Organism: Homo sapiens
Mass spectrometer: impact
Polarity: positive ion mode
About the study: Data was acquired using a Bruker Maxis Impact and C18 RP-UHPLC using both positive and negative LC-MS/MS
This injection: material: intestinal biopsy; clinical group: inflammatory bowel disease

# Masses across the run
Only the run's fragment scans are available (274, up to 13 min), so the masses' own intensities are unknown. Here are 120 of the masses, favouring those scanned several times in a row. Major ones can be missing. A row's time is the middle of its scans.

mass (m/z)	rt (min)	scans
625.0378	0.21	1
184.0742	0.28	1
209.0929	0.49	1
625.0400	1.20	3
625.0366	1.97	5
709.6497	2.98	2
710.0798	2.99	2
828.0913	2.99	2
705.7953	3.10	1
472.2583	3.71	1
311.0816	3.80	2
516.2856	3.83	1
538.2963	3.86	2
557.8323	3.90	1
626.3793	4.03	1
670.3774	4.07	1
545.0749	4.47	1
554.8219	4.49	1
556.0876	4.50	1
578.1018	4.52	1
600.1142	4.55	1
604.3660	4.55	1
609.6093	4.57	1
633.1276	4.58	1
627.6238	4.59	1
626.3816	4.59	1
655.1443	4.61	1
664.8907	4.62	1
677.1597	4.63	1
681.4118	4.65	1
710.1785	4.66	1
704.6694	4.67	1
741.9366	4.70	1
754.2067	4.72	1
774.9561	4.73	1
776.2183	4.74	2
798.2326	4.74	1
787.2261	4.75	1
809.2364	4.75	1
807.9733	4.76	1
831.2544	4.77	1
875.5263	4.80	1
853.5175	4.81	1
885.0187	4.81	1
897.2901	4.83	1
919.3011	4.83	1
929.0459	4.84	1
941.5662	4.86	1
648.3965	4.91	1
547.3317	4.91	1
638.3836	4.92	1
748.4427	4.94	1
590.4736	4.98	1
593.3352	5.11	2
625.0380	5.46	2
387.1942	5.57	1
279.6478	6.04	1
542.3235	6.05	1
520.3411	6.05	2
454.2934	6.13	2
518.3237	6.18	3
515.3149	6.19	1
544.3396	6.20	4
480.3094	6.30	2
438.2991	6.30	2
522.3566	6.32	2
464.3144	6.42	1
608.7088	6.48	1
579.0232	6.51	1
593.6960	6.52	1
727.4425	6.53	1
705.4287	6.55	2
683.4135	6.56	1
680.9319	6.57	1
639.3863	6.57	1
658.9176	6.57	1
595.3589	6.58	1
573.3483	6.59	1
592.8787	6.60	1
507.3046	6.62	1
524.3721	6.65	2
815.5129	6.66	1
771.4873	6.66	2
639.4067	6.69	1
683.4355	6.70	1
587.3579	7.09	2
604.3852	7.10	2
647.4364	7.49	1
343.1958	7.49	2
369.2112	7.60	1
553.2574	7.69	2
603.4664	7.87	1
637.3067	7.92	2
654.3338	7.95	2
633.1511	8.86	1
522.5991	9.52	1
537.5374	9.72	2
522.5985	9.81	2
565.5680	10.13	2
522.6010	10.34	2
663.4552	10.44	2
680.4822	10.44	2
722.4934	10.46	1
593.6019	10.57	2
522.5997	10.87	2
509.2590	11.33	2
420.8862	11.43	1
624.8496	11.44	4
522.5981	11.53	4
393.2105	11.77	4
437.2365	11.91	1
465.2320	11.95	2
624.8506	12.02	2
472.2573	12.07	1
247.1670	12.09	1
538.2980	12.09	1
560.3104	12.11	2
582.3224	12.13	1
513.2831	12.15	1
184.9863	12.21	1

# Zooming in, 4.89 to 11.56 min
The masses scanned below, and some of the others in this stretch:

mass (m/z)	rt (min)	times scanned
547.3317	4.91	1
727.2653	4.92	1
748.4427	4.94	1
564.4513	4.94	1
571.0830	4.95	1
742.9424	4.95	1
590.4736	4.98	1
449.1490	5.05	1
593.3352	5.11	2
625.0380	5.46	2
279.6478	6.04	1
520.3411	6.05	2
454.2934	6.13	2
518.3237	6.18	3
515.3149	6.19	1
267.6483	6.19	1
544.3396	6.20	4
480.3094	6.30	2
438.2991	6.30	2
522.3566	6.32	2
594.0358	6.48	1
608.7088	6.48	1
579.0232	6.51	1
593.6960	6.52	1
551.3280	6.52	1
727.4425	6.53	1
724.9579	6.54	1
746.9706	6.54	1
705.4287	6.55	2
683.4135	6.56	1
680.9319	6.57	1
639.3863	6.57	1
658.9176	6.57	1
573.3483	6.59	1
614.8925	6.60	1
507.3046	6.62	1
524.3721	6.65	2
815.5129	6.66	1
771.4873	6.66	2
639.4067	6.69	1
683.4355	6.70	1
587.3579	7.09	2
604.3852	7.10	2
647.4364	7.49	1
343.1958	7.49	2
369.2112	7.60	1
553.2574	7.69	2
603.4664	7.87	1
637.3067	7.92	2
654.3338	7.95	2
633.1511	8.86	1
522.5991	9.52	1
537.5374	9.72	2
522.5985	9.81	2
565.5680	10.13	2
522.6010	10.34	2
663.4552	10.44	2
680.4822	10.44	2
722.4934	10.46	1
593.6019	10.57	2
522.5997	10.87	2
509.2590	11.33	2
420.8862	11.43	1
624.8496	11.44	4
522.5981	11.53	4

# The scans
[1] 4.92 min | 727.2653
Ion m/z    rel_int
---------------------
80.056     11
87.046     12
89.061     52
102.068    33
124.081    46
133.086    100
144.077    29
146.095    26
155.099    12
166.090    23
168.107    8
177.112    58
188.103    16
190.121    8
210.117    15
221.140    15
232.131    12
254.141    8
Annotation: Small ions: 89.061 C4H9O2+. Often a marker: 89.061 (polyethylene glycol unit); isomers are possible.

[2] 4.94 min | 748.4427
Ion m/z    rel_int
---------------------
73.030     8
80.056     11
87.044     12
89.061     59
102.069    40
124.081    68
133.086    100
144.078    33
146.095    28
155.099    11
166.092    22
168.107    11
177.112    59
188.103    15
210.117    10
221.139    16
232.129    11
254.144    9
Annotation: Best ion formula, uncertain: C32H66N3O16+. Estimated probability 0.58.
Possible structures for C32H65N3O16 [M+H]+ (probability):
- [N-]=[N+]=NCCOCCOCCOCCOCCOCCOCCOCCOCCOCCOCCOCCOCCOCCOCCOCCO 0.46
- not listed 0.54
Peaks:
- 87.044 C4H7O2+
- 89.061 C4H9O2+
- 188.103 C7H14N3O3+
- 221.139 C10H21O5+

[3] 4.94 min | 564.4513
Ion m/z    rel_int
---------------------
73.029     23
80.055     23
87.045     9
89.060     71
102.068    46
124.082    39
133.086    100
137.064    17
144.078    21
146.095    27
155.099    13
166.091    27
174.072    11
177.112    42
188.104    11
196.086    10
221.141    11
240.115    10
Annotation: Small ions: 89.060 C4H9O2+, 73.029 C3H5O2+. Often a marker: 89.060 (polyethylene glycol unit); isomers are possible.

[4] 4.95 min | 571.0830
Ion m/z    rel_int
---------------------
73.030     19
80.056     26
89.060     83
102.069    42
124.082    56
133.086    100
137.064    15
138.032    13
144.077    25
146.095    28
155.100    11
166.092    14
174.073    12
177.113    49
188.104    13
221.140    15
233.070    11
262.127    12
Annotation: Small ions: 89.060 C4H9O2+. Often a marker: 89.060 (polyethylene glycol unit); isomers are possible.

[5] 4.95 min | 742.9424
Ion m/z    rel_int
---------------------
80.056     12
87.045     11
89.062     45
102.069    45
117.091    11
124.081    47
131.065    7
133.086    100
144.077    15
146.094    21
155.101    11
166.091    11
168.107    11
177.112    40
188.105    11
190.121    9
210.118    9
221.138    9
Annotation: Small ions: 87.045 C4H7O2+.

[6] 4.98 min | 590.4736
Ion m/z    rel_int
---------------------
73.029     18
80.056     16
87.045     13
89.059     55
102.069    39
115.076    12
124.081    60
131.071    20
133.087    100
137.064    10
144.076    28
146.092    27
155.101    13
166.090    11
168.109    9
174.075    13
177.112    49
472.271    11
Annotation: Small ions: 131.071 C6H11O3+, 115.076 C6H11O2+, 89.059 C4H9O2+, 73.029 C3H5O2+. Often a marker: 89.059 (polyethylene glycol unit); isomers are possible.

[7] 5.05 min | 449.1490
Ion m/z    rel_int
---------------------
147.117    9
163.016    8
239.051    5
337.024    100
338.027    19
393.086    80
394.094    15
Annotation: Best ion formula, uncertain: C19H31O8P2+.

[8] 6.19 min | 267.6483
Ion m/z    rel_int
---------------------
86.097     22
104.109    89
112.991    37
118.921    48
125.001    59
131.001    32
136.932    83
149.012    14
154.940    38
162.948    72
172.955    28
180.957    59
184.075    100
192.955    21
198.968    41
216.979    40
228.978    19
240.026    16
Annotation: Likely inorganic or metal-containing ion. This scan alone may not settle the call. Estimated probability 0.78.

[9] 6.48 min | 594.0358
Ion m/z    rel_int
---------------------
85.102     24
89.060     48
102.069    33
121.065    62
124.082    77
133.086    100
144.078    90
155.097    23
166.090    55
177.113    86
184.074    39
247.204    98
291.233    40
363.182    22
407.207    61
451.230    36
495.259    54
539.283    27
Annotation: Small ions: 121.065 C8H9O+, 89.060 C4H9O2+. Often a marker: 89.060 (polyethylene glycol unit); isomers are possible.

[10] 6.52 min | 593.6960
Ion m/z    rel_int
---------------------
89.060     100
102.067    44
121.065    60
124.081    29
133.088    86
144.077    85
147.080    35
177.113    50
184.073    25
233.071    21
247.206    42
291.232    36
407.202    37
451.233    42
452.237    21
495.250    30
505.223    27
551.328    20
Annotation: Small ions: 121.065 C8H9O+, 102.067 C3H8N3O+, 89.060 C4H9O2+. Often a marker: 89.060 (polyethylene glycol unit); isomers are possible.

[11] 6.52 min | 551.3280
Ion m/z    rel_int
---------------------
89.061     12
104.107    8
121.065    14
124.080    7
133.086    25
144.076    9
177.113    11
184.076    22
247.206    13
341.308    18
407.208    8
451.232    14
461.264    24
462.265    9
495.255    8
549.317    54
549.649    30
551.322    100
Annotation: Small ions: 121.065 C8H9O+, 104.107 C5H14NO+.

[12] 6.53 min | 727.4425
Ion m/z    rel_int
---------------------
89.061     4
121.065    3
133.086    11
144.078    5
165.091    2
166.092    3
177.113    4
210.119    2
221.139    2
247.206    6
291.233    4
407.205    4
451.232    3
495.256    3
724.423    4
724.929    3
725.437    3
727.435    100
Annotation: Small ions: 121.065 C8H9O+.

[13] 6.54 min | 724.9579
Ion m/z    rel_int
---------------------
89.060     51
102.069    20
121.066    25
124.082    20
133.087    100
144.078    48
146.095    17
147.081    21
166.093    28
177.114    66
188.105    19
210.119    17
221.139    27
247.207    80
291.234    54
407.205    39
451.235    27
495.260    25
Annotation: Small ions: 89.060 C4H9O2+. Often a marker: 89.060 (polyethylene glycol unit); isomers are possible.

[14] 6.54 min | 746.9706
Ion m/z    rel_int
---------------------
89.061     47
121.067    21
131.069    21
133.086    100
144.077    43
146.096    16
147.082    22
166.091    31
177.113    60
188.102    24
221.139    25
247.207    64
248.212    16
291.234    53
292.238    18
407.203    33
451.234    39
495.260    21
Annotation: Small ions: 89.061 C4H9O2+. Often a marker: 89.061 (polyethylene glycol unit); isomers are possible.

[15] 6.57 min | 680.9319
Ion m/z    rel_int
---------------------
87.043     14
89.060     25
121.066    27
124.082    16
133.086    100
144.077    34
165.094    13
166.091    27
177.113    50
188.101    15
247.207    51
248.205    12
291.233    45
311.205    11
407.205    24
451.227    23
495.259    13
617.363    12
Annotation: Small ions: 89.060 C4H9O2+. Often a marker: 89.060 (polyethylene glycol unit); isomers are possible.

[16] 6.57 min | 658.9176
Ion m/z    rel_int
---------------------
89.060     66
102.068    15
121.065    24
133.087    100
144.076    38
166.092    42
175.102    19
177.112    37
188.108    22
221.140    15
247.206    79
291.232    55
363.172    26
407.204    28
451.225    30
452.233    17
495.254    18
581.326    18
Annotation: Small ions: 89.060 C4H9O2+. Often a marker: 89.060 (polyethylene glycol unit); isomers are possible.

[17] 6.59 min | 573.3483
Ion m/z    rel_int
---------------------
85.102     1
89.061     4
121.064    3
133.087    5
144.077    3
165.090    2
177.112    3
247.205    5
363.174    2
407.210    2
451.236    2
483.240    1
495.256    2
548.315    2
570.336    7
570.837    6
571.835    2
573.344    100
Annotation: Small ions: 85.102 C6H13+.

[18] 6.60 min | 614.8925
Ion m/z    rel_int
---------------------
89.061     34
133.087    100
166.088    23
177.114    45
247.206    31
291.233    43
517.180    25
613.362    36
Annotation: Small ions: 89.061 C4H9O2+. Often a marker: 89.061 (polyethylene glycol unit); isomers are possible.

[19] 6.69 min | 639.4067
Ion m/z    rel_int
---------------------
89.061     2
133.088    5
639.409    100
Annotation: Best ion formula, uncertain: C33H60NaO10+. Another ion of the same compound would help confirm this.

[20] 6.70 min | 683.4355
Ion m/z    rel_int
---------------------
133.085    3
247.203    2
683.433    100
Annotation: Best ion formula, uncertain: C35H64NaO11+. Another ion of the same compound would help confirm this.

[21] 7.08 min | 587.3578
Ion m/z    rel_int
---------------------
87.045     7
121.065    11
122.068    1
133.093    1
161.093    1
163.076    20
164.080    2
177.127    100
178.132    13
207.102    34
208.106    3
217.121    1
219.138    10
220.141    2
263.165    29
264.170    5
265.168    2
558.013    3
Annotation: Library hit: Cc1cc(CCC(=O)OCCOCCOCCOC(=O)CCc2cc(C)c(O)c(C(C)(C)C)c2)cc(C(C)(C)C)c1O; C34H50O8; [M+H]+.
Peaks:
- 87.045 C4H7O2+
- 121.065 C8H9O+
- 163.076 C10H11O2+
- 177.127 C12H17O+ (piece *Cc1cc(C)c(O)c(C(C)(C)C)c1)
- 207.102 C12H15O3+
- 219.138 C14H19O2+ (piece *C(=O)CCc1cc(C)c(O)c(C(C)(C)C)c1)
- 263.165 C16H23O3+ (piece *CCOC(=O)CCc1cc(C)c(O)c(C(C)(C)C)c1)

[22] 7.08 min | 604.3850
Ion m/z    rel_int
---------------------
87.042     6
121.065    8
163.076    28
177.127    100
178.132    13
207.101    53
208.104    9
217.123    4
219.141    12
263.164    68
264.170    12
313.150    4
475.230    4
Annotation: Comes out with scan 21, and the two masses fit one molecule, C34H50O8, as [M+H]+ there and [M+NH4]+ here. That would make the ion C34H54NO8+.

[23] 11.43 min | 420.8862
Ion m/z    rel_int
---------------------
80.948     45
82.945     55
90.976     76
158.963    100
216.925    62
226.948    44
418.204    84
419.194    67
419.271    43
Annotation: Likely inorganic or metal-containing ion. Estimated probability 0.80.

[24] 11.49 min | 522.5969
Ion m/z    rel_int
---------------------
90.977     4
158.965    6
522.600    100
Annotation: Best ion formula, uncertain: C36H76N+. This scan alone may not settle the call.

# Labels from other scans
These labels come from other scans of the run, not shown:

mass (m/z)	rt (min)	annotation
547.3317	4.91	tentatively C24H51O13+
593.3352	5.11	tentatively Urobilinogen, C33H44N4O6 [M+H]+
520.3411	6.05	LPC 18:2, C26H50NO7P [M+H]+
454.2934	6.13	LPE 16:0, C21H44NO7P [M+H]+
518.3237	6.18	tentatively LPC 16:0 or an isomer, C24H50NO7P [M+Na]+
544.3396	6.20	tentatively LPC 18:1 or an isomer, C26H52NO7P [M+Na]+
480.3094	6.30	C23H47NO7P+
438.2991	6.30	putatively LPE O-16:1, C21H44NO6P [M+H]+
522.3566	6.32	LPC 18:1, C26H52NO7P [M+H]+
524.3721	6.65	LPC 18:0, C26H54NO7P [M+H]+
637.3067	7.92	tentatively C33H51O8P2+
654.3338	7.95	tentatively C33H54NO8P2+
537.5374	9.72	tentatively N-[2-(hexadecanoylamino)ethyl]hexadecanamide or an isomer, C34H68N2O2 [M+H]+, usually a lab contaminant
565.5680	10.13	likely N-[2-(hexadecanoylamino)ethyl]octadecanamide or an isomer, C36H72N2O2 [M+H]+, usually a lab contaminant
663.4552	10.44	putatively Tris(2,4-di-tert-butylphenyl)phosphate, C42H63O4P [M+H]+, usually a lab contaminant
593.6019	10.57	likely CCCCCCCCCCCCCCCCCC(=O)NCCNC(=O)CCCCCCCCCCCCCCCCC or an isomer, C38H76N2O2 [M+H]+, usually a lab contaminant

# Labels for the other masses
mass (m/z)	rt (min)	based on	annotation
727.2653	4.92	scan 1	unknown
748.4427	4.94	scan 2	tentatively C32H66N3O16+
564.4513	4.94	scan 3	unknown
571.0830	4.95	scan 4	unknown
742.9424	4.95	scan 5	unknown
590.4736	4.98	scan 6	unknown
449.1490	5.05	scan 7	tentatively C19H31O8P2+
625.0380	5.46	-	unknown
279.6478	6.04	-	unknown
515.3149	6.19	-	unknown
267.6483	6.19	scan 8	probably an inorganic or metal-containing ion
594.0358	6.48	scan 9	unknown
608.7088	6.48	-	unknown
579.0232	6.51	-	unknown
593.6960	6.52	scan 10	unknown
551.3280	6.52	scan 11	unknown
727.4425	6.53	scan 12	unknown
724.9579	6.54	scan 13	unknown
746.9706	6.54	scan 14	unknown
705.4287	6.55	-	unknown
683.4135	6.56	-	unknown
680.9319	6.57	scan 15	unknown
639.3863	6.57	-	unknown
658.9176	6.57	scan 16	unknown
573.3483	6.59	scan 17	unknown
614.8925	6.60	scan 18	unknown
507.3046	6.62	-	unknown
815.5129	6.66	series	probably a PEG-type polymer or detergent, in a series with steps of C2H4O
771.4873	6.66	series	probably a PEG-type polymer or detergent, in a series with steps of C2H4O
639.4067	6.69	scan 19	tentatively C33H60NaO10+, in a PEG-type series, so probably a contaminant
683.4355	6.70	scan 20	tentatively C35H64NaO11+, in a PEG-type series, so probably a contaminant
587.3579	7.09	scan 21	putatively Cc1cc(CCC(=O)OCCOCCOCCOC(=O)CCc2cc(C)c(O)c(C(C)(C)C)c2)cc(C(C)(C)C)c1O, C34H50O8 [M+H]+, usually a lab contaminant
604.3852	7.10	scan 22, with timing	probably [M+NH4]+ of the molecule that gives 587.3579 (C34H50O8), usually a lab contaminant
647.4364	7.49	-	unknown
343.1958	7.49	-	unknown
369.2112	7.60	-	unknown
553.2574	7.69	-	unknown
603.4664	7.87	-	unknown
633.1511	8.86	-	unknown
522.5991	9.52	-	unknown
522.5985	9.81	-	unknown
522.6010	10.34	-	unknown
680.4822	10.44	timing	probably [M+NH4]+ of the molecule that gives 663.4552 (putatively Tris(2,4-di-tert-butylphenyl)phosphate), usually a lab contaminant
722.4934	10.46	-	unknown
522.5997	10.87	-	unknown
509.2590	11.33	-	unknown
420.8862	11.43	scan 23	probably an inorganic or metal-containing ion
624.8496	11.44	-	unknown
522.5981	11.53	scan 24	tentatively C36H76N+

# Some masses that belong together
- At 7.09 min, 2 masses probably come from one molecule, putatively Cc1cc(CCC(=O)OCCOCCOCCOC(=O)CCc2cc(C)c(O)c(C(C)(C)C)c2)cc(C(C)(C)C)c1O (C34H50O8), usually a lab contaminant: 587.3579 [M+H]+ and 604.3852 [M+NH4]+.
- At 10.44 min, 2 masses probably come from one molecule, putatively Tris(2,4-di-tert-butylphenyl)phosphate (C42H63O4P), usually a lab contaminant: 663.4552 [M+H]+ and 680.4822 [M+NH4]+.